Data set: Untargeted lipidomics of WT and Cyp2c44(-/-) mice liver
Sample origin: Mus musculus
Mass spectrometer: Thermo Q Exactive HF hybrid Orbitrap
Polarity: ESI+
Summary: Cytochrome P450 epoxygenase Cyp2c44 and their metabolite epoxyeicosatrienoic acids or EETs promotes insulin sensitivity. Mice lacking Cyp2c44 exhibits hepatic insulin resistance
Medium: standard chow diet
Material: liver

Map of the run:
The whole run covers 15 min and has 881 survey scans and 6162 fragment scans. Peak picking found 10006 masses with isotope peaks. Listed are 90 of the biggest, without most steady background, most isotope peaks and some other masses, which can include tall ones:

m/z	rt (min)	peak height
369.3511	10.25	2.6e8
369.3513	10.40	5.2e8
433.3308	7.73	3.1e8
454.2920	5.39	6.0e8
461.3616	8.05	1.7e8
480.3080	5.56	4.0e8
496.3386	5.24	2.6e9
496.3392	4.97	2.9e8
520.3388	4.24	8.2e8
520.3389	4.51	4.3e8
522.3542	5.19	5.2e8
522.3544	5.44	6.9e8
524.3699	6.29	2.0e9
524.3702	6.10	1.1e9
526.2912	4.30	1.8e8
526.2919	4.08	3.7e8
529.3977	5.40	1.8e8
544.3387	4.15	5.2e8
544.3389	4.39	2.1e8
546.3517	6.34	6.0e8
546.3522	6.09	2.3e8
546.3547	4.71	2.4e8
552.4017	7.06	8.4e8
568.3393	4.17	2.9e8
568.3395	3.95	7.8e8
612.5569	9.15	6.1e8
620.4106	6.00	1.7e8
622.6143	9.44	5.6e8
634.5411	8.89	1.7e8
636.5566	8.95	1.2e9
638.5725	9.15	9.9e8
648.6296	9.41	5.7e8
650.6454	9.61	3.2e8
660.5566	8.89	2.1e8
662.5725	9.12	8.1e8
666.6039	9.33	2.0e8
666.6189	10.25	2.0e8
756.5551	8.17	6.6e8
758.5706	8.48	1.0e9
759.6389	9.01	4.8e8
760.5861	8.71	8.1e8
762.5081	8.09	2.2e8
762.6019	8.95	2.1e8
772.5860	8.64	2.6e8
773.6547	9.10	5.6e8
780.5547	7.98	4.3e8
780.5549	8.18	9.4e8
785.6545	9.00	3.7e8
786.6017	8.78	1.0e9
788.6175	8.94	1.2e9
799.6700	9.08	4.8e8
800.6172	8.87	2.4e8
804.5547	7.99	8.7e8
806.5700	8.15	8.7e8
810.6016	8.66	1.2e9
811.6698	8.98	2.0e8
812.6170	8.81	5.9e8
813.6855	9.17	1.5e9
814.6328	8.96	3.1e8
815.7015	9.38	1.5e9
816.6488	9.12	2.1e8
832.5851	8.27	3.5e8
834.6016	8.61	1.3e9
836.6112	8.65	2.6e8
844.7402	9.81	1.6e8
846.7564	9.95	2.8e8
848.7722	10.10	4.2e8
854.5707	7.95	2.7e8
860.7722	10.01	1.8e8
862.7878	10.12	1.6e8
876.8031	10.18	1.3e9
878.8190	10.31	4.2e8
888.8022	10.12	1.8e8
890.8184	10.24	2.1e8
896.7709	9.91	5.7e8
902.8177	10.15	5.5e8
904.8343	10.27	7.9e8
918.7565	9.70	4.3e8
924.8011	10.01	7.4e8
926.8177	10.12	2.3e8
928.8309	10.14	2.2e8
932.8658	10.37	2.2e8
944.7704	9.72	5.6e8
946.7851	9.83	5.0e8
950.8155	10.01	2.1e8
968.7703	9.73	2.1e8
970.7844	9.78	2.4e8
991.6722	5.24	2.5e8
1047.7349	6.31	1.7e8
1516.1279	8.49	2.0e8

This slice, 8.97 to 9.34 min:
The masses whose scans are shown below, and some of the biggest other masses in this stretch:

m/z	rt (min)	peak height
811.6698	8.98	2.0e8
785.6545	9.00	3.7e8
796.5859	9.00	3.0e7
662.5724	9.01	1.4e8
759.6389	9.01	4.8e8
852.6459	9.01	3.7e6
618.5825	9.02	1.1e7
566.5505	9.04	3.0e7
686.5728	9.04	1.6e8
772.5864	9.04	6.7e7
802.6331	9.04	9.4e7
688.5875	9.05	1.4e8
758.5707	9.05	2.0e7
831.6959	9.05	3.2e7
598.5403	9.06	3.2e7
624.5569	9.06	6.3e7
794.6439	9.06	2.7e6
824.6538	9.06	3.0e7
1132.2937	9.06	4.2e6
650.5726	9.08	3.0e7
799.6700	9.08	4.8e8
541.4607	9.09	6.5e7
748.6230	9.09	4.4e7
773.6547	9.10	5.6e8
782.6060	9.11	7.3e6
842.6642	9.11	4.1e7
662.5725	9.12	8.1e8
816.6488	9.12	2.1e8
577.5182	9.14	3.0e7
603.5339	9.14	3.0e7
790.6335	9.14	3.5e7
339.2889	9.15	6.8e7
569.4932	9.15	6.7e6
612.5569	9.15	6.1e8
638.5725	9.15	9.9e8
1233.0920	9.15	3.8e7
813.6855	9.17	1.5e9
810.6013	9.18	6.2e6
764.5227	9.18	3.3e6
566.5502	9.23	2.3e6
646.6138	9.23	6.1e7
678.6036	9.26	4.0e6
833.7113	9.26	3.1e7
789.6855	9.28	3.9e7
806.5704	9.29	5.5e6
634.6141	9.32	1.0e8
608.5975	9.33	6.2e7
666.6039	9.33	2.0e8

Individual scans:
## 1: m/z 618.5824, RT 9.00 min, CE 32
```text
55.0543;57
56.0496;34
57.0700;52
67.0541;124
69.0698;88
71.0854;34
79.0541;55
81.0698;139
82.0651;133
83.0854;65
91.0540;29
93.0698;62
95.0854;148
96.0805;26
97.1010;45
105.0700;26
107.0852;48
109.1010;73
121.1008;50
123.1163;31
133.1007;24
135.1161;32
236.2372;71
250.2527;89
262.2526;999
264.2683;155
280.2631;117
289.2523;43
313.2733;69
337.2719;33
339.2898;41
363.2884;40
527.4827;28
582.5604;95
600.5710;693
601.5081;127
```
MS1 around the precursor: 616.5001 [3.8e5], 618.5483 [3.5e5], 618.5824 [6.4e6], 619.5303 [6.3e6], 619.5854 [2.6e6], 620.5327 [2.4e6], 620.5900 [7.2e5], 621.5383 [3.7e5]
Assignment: A weak lead: Cer 40:3;O2, C40H75NO3, [M+H]+. Confidence 0.61.
Peak formulas, by exact mass: 55.0543 C4H7+; 57.0700 C4H9+; 67.0541 C5H7+; 69.0698 C5H9+; 79.0541 C6H7+; 81.0698 C6H9+; 82.0651 C5H8N+; 83.0854 C6H11+; 93.0698 C7H9+; 95.0854 C7H11+; 97.1010 C7H13+; 107.0852 C8H11+; 109.1010 C8H13+; 236.2372 C16H30N+; 250.2527 C17H32N+; 262.2526 C18H32N+; 264.2683 C18H34N+; 280.2631 C18H34NO+; 289.2523 C20H33O+; 313.2733 C19H37O3+; 339.2898 C21H39O3+; 582.5604 C40H72NO+; 600.5710 C40H74NO2+

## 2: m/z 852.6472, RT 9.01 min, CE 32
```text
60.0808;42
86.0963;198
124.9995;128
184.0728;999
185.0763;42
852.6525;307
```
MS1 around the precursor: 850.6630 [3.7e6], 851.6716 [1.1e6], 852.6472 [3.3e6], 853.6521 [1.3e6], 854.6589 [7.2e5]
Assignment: Best ion formula, uncertain: C49H91NO8P+. Confidence 0.85.
Peak formulas, by exact mass: 60.0808 C3H10N+; 86.0963 C5H12N+; 124.9995 C2H6O4P+; 184.0728 C5H15NO4P+; 852.6525 precursor

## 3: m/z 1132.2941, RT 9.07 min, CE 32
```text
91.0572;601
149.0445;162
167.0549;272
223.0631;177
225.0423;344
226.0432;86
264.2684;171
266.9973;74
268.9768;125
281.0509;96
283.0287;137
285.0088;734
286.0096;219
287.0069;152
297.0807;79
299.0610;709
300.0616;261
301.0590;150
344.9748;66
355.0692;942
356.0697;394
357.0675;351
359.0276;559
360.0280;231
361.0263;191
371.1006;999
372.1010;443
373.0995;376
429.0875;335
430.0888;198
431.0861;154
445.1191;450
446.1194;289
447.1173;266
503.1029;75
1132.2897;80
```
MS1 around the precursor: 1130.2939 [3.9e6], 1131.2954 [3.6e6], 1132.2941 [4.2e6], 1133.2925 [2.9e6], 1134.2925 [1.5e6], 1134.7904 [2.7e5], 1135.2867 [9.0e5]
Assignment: Reads as siloxane background ion. Confidence 0.95.

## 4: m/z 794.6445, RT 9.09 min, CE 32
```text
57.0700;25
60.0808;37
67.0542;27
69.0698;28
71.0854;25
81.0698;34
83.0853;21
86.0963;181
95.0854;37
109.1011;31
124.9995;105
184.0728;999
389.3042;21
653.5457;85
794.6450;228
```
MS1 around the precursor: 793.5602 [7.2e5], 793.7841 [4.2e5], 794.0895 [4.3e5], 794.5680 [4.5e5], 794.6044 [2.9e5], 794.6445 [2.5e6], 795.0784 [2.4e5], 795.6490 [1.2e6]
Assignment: Best ion formula, uncertain: C47H89NO6P+. This ion alone may not settle the call. Confidence 0.62.
Peak formulas, by exact mass: 86.0963 C5H12N+; 124.9995 C2H6O4P+; 184.0728 C5H15NO4P+; 794.6450 precursor

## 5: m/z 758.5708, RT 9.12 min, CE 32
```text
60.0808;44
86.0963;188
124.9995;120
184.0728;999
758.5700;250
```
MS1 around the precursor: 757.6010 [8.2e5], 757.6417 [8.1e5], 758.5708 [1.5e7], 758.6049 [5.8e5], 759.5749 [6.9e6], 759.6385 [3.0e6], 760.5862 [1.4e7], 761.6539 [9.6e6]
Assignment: PC 34:2, C42H80NO8P, [M+H]+; phosphatidylcholine by its class-specific fragments.
Peak formulas, by exact mass: 60.0808 C3H10N+; 86.0963 C5H12N+; 124.9995 C2H6O4P+; 184.0728 C5H15NO4P+; 758.5700 precursor

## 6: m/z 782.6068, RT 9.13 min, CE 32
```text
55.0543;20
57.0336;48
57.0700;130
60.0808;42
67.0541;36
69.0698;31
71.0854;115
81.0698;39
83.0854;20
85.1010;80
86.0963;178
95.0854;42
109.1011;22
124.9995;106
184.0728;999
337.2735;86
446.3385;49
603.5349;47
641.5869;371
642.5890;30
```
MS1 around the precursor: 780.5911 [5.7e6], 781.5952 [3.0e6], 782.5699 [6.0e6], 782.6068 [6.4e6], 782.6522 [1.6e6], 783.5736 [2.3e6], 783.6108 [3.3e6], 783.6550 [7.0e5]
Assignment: Best ion formula, uncertain: C45H85NO7P+. This ion alone may not settle the call. Confidence 0.85. The spectrum may be mixed.
Peak formulas, by exact mass: 57.0336 C3H5O+; 57.0700 C4H9+; 60.0808 C3H10N+; 71.0854 C5H11+; 85.1010 C6H13+; 86.0963 C5H12N+; 95.0854 C7H11+; 124.9995 C2H6O4P+; 184.0728 C5H15NO4P+; 337.2735 C21H37O3+; 446.3385 C24H49NO4P+; 603.5349 C39H71O4+; 641.5869 C43H77O3+

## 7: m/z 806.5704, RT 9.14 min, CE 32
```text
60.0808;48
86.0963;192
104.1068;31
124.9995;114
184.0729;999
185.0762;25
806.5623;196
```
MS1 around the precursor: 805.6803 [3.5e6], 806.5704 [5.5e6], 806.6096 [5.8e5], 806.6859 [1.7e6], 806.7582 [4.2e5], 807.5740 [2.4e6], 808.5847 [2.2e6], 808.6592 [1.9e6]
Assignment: Level 3: PC 38:6 | C46H80NO8P | [M+H]+.
Peak formulas, by exact mass: 60.0808 C3H10N+; 86.0963 C5H12N+; 124.9995 C2H6O4P+; 184.0729 C5H15NO4P+; 806.5623 precursor

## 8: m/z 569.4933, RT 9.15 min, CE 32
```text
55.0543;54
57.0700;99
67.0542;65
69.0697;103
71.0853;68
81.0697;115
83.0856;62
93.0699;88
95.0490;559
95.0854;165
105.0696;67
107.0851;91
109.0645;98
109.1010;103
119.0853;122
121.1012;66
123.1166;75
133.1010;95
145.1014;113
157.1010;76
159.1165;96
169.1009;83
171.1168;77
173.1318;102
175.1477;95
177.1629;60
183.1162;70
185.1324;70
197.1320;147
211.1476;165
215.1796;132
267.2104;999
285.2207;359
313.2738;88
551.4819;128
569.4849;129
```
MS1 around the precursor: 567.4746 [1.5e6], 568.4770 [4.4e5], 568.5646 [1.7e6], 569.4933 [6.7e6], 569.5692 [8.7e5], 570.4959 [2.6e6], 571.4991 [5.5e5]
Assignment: Best ion formula, uncertain: C38H65O3+. Confidence 0.86.
Peak formulas, by exact mass: 55.0543 C4H7+; 57.0700 C4H9+; 67.0542 C5H7+; 69.0697 C5H9+; 71.0853 C5H11+; 81.0697 C6H9+; 83.0856 C6H11+; 93.0699 C7H9+; 95.0490 C6H7O+; 95.0854 C7H11+; 105.0696 C8H9+; 107.0851 C8H11+; 109.0645 C7H9O+; 109.1010 C8H13+; 119.0853 C9H11+; 133.1010 C10H13+; 145.1014 C11H13+; 157.1010 C12H13+; 159.1165 C12H15+; 169.1009 C13H13+; 171.1168 C13H15+; 173.1318 C13H17+; 175.1477 C13H19+; 177.1629 C13H21+; 183.1162 C14H15+; 185.1324 C14H17+; 197.1320 C15H17+; 211.1476 C16H19+; 215.1796 C16H23+; 267.2104 C20H27+; 285.2207 C20H29O+; 313.2738 C19H37O3+; 551.4819 C38H63O2+

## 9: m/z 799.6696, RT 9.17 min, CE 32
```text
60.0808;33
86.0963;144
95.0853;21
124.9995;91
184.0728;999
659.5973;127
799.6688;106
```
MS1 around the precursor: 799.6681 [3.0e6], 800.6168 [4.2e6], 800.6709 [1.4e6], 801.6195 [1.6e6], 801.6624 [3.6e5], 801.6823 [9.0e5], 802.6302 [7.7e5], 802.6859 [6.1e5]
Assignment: SM 41:2;O2, C46H91N2O6P, [M+H]+; sphingomyelin by its class-specific fragments. Only the total of carbons and double bonds is known.
Peak formulas, by exact mass: 86.0963 C5H12N+; 124.9995 C2H6O4P+; 184.0728 C5H15NO4P+; 799.6688 precursor

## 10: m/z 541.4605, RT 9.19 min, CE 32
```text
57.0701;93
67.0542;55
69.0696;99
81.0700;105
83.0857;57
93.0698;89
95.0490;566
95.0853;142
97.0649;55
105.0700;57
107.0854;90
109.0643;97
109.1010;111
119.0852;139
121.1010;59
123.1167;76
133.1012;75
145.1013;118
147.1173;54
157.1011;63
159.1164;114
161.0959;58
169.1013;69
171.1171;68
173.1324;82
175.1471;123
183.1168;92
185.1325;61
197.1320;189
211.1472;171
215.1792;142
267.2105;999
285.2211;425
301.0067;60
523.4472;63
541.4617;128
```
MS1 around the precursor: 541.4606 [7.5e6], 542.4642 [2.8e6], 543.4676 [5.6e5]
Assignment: Ion formula C36H61O3+; adduct and structure open. Confidence 0.91.
Peak formulas, by exact mass: 57.0701 C4H9+; 67.0542 C5H7+; 69.0696 C5H9+; 81.0700 C6H9+; 83.0857 C6H11+; 93.0698 C7H9+; 95.0490 C6H7O+; 95.0853 C7H11+; 97.0649 C6H9O+; 105.0700 C8H9+; 107.0854 C8H11+; 109.0643 C7H9O+; 109.1010 C8H13+; 119.0852 C9H11+; 133.1012 C10H13+; 145.1013 C11H13+; 147.1173 C11H15+; 157.1011 C12H13+; 159.1164 C12H15+; 161.0959 C11H13O+; 169.1013 C13H13+; 171.1171 C13H15+; 173.1324 C13H17+; 175.1471 C13H19+; 183.1168 C14H15+; 185.1325 C14H17+; 197.1320 C15H17+; 211.1472 C16H19+; 215.1792 C16H23+; 267.2105 C20H27+; 285.2211 C20H29O+; 523.4472 C36H59O2+; 541.4617 precursor
Structure candidates for C36H60O3 [M+H]+, most likely first: CCCCCCCCCCCCCCCC(=O)OCC=C(C)C=CC=C(C)C=CC12OC1(C)CCCC2(C)C 0.16; none of these 0.84

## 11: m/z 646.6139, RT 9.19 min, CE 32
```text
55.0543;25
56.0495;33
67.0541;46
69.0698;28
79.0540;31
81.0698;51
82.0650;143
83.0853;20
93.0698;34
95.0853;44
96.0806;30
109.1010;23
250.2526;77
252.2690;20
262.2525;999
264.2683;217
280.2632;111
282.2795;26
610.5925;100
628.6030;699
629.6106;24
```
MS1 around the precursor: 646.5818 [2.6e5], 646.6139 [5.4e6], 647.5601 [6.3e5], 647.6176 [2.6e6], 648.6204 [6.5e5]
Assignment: Ion C42H80NO3+, likely [M+H]+ of C42H79NO3; structure open. Confidence 0.96. Class: Sphingolipids.
Peak formulas, by exact mass: 67.0541 C5H7+; 81.0698 C6H9+; 82.0650 C5H8N+; 95.0853 C7H11+; 250.2526 C17H32N+; 262.2525 C18H32N+; 264.2683 C18H34N+; 280.2632 C18H34NO+; 610.5925 C42H76NO+; 628.6030 C42H78NO2+

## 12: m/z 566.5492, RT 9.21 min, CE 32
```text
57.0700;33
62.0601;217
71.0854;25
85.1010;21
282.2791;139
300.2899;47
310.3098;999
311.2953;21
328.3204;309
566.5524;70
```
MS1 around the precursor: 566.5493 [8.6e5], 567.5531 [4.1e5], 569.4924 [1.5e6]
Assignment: Ion C36H72NO3+, likely [M+H]+ of C36H71NO3; structure open. Confidence 0.94. Class: Fatty Acyls.
Peak formulas, by exact mass: 62.0601 C2H8NO+; 282.2791 C18H36NO+; 300.2899 C18H38NO2+; 310.3098 C20H40NO+; 328.3204 C20H42NO2+; 566.5524 precursor
Structure candidates for C36H71NO3 [M+H]+, most likely first: N-hexadecanoyl-N-(2-hydroxyethyl)octadecanamide, CCCCCCCCCCCCCCCCCC(=O)N(CCO)C(=O)CCCCCCCCCCCCCCC 0.06; CCCCCCCCCCCCCCCCCC(=O)NCCOC(=O)CCCCCCCCCCCCCCC (in silico) 0.03; CCCCCCCCCCCCCCCCCC(=O)OCCNC(=O)CCCCCCCCCCCCCCC (in silico) 0.03; none of these 0.88

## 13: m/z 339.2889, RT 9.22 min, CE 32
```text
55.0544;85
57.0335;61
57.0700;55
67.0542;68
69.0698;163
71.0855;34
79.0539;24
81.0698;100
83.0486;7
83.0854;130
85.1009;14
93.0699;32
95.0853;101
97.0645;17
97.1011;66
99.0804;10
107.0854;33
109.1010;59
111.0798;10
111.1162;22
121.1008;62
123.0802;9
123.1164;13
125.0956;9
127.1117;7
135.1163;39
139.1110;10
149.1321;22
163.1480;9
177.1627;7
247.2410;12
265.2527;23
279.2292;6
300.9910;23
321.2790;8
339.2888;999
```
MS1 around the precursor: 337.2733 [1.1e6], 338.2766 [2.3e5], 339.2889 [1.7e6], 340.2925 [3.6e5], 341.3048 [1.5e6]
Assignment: Ion formula C21H39O3+; adduct and structure open. May be an in-source fragment. Confidence 1.00.
Peak formulas, by exact mass: 55.0544 C4H7+; 57.0335 C3H5O+; 57.0700 C4H9+; 67.0542 C5H7+; 69.0698 C5H9+; 71.0855 C5H11+; 79.0539 C6H7+; 81.0698 C6H9+; 83.0486 C5H7O+; 83.0854 C6H11+; 85.1009 C6H13+; 93.0699 C7H9+; 95.0853 C7H11+; 97.0645 C6H9O+; 97.1011 C7H13+; 99.0804 C6H11O+; 107.0854 C8H11+; 109.1010 C8H13+; 111.0798 C7H11O+; 111.1162 C8H15+; 125.0956 C8H13O+; 127.1117 C8H15O+; 135.1163 C10H15+; 139.1110 C9H15O+; 149.1321 C11H17+; 163.1480 C12H19+; 177.1627 C13H21+; 247.2410 C18H31+; 265.2527 C18H33O+; 321.2790 C21H37O2+; 339.2888 precursor

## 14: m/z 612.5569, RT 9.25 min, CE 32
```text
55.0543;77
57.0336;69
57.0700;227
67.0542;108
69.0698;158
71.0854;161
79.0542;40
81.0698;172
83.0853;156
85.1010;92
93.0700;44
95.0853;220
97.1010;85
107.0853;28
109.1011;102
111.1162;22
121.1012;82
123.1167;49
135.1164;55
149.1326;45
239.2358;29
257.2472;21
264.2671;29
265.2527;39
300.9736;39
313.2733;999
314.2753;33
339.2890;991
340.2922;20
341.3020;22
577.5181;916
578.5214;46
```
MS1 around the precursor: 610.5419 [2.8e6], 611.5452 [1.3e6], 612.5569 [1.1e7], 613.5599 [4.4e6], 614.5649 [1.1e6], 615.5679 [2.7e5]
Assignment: Fragments are those of a diacylglycerol. Mass fits DG 16:0_18:1, C37H70O5, as [M+NH4]+. Chain lengths come from the fragments; sn-positions and double-bond positions are open.
Peak formulas, by exact mass: 55.0543 C4H7+; 57.0336 C3H5O+; 57.0700 C4H9+; 67.0542 C5H7+; 69.0698 C5H9+; 71.0854 C5H11+; 81.0698 C6H9+; 83.0853 C6H11+; 85.1010 C6H13+; 93.0700 C7H9+; 95.0853 C7H11+; 97.1010 C7H13+; 109.1011 C8H13+; 135.1164 C10H15+; 149.1326 C11H17+; 313.2733 C19H37O3+; 339.2890 C21H39O3+; 577.5181 C37H69O4+

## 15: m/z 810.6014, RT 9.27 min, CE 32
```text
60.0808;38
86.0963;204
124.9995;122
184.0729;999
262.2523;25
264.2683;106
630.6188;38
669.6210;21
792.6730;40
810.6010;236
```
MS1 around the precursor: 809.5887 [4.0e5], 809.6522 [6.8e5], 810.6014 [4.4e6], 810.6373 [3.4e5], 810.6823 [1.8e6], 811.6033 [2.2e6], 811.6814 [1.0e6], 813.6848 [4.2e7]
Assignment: [M+H]+ of PC 38:4, C46H84NO8P (rule-based lipid annotation).
Peak formulas, by exact mass: 86.0963 C5H12N+; 124.9995 C2H6O4P+; 184.0729 C5H15NO4P+; 264.2683 C18H34N+; 810.6010 precursor

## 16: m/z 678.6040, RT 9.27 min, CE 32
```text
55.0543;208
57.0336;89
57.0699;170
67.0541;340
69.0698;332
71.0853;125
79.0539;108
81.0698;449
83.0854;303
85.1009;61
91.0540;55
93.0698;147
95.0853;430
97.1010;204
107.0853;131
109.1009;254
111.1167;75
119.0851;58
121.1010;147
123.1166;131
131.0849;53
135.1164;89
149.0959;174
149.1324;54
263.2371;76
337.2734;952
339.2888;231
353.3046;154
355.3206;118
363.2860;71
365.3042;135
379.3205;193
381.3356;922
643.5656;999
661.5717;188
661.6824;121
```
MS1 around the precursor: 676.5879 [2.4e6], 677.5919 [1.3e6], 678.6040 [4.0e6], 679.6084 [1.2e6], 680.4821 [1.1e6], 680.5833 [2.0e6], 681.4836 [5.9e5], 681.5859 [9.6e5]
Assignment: The fragments point to diacylglycerol: DG 18:2_21:1, C42H76O5, [M+NH4]+. Chain lengths come from the fragments; sn-positions and double-bond positions are open.
Peak formulas, by exact mass: 55.0543 C4H7+; 57.0336 C3H5O+; 57.0699 C4H9+; 67.0541 C5H7+; 69.0698 C5H9+; 71.0853 C5H11+; 79.0539 C6H7+; 81.0698 C6H9+; 83.0854 C6H11+; 85.1009 C6H13+; 91.0540 C7H7+; 93.0698 C7H9+; 95.0853 C7H11+; 97.1010 C7H13+; 107.0853 C8H11+; 109.1009 C8H13+; 111.1167 C8H15+; 119.0851 C9H11+; 131.0849 C10H11+; 135.1164 C10H15+; 149.0959 C10H13O+; 149.1324 C11H17+; 263.2371 C18H31O+; 337.2734 C21H37O3+; 339.2888 C21H39O3+; 353.3046 C22H41O3+; 355.3206 C22H43O3+; 365.3042 C23H41O3+; 379.3205 C24H43O3+; 381.3356 C24H45O3+; 643.5656 C42H75O4+; 661.5717 C42H77O5+

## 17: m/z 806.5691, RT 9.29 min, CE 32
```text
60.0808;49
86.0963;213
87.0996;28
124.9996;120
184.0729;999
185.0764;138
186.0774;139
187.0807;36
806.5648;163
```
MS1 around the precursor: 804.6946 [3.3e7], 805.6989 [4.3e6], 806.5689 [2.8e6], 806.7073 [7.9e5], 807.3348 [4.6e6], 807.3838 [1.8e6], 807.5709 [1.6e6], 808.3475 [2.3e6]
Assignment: [M+H]+ of PC 38:6, C46H80NO8P (rule-based lipid annotation). Only the total of carbons and double bonds is known.
Peak formulas, by exact mass: 60.0808 C3H10N+; 86.0963 C5H12N+; 124.9996 C2H6O4P+; 184.0729 C5H15NO4P+; 806.5648 precursor

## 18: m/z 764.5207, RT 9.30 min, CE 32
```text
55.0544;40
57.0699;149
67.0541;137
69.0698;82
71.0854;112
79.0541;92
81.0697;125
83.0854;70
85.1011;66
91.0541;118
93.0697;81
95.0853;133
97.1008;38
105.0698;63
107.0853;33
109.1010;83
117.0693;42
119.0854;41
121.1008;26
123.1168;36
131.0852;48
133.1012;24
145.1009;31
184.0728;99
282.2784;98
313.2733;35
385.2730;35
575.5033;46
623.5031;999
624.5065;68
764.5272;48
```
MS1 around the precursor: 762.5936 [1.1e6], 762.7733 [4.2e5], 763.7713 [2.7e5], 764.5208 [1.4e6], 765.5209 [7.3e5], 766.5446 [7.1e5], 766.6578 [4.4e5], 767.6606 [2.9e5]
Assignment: Ion formula C43H75NO8P+; adduct and structure open. Confidence 1.00. Class: Glycerophospholipids.
Peak formulas, by exact mass: 55.0544 C4H7+; 57.0699 C4H9+; 67.0541 C5H7+; 69.0698 C5H9+; 71.0854 C5H11+; 79.0541 C6H7+; 81.0697 C6H9+; 83.0854 C6H11+; 85.1011 C6H13+; 91.0541 C7H7+; 93.0697 C7H9+; 95.0853 C7H11+; 105.0698 C8H9+; 109.1010 C8H13+; 117.0693 C9H9+; 119.0854 C9H11+; 131.0852 C10H11+; 184.0728 C5H15NO4P+; 282.2784 C18H36NO+; 575.5033 C37H67O4+; 623.5031 C41H67O4+; 764.5272 precursor

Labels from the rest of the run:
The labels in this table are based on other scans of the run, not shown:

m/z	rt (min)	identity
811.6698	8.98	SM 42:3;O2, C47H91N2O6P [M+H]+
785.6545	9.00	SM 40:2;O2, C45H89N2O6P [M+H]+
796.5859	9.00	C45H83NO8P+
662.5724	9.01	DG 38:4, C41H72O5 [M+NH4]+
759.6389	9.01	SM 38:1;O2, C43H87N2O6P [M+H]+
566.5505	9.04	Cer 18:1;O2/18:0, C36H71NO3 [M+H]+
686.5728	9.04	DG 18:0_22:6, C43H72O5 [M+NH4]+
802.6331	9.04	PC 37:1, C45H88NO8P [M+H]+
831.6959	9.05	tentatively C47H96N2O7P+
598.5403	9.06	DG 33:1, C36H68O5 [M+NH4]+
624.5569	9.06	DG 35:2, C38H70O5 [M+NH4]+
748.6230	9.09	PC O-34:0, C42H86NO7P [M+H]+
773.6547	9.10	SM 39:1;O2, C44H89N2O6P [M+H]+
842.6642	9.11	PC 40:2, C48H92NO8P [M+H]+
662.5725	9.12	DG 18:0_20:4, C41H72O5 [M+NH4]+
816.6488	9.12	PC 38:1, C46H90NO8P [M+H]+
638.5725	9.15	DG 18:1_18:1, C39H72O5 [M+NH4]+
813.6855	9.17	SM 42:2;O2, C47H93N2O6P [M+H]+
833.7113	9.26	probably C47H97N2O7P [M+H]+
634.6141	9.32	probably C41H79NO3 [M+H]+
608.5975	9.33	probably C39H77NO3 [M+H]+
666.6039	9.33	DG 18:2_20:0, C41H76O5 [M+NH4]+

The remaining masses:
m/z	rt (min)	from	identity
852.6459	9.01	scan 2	tentatively C49H91NO8P+
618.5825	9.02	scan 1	tentatively Cer 40:3;O2, C40H75NO3 [M+H]+
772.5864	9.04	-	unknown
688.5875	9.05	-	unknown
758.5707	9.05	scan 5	PC 34:2, C42H80NO8P [M+H]+
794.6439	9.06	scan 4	tentatively C47H89NO6P+
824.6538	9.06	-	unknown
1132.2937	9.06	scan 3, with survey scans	probably an isotope peak of 1130.2937
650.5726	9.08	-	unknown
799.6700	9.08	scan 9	SM 41:2;O2, C46H91N2O6P [M+H]+
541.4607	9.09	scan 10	C36H61O3+
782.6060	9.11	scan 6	tentatively C45H85NO7P+ (the spectrum may be mixed)
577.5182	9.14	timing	probably [M+H-H2O]+ of the molecule that gives 612.5569 (DG 16:0_18:1)
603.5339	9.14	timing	probably [M+H-H2O]+ of the molecule that gives 638.5725 (DG 18:1_18:1)
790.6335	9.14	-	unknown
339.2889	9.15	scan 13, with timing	C21H39O3+, probably an in-source fragment of the molecule that gives 612.5569 (DG 16:0_18:1)
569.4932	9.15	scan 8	tentatively C38H65O3+
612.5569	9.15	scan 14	DG 16:0_18:1, C37H70O5 [M+NH4]+
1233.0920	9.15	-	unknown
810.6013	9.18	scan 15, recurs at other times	PC 38:4, C46H84NO8P [M+H]+ (perhaps background, or a peak's tail)
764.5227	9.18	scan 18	C43H75NO8P+
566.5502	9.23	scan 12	probably C36H71NO3 [M+H]+
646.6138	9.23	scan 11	probably C42H79NO3 [M+H]+
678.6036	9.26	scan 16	DG 18:2_21:1, C42H76O5 [M+NH4]+
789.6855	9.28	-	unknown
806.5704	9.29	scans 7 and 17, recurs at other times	PC 38:6, C46H80NO8P [M+H]+ (perhaps background, or a peak's tail)

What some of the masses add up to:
- At 9.15 min, 3 masses probably come from one molecule, DG 16:0_18:1 (C37H70O5): 612.5569 [M+NH4]+, 577.5182 [M+H-H2O]+ and 339.2889 fragment.
- At 9.15 min, 2 masses probably come from one molecule, DG 18:1_18:1 (C39H72O5): 638.5725 [M+NH4]+ and 603.5339 [M+H-H2O]+.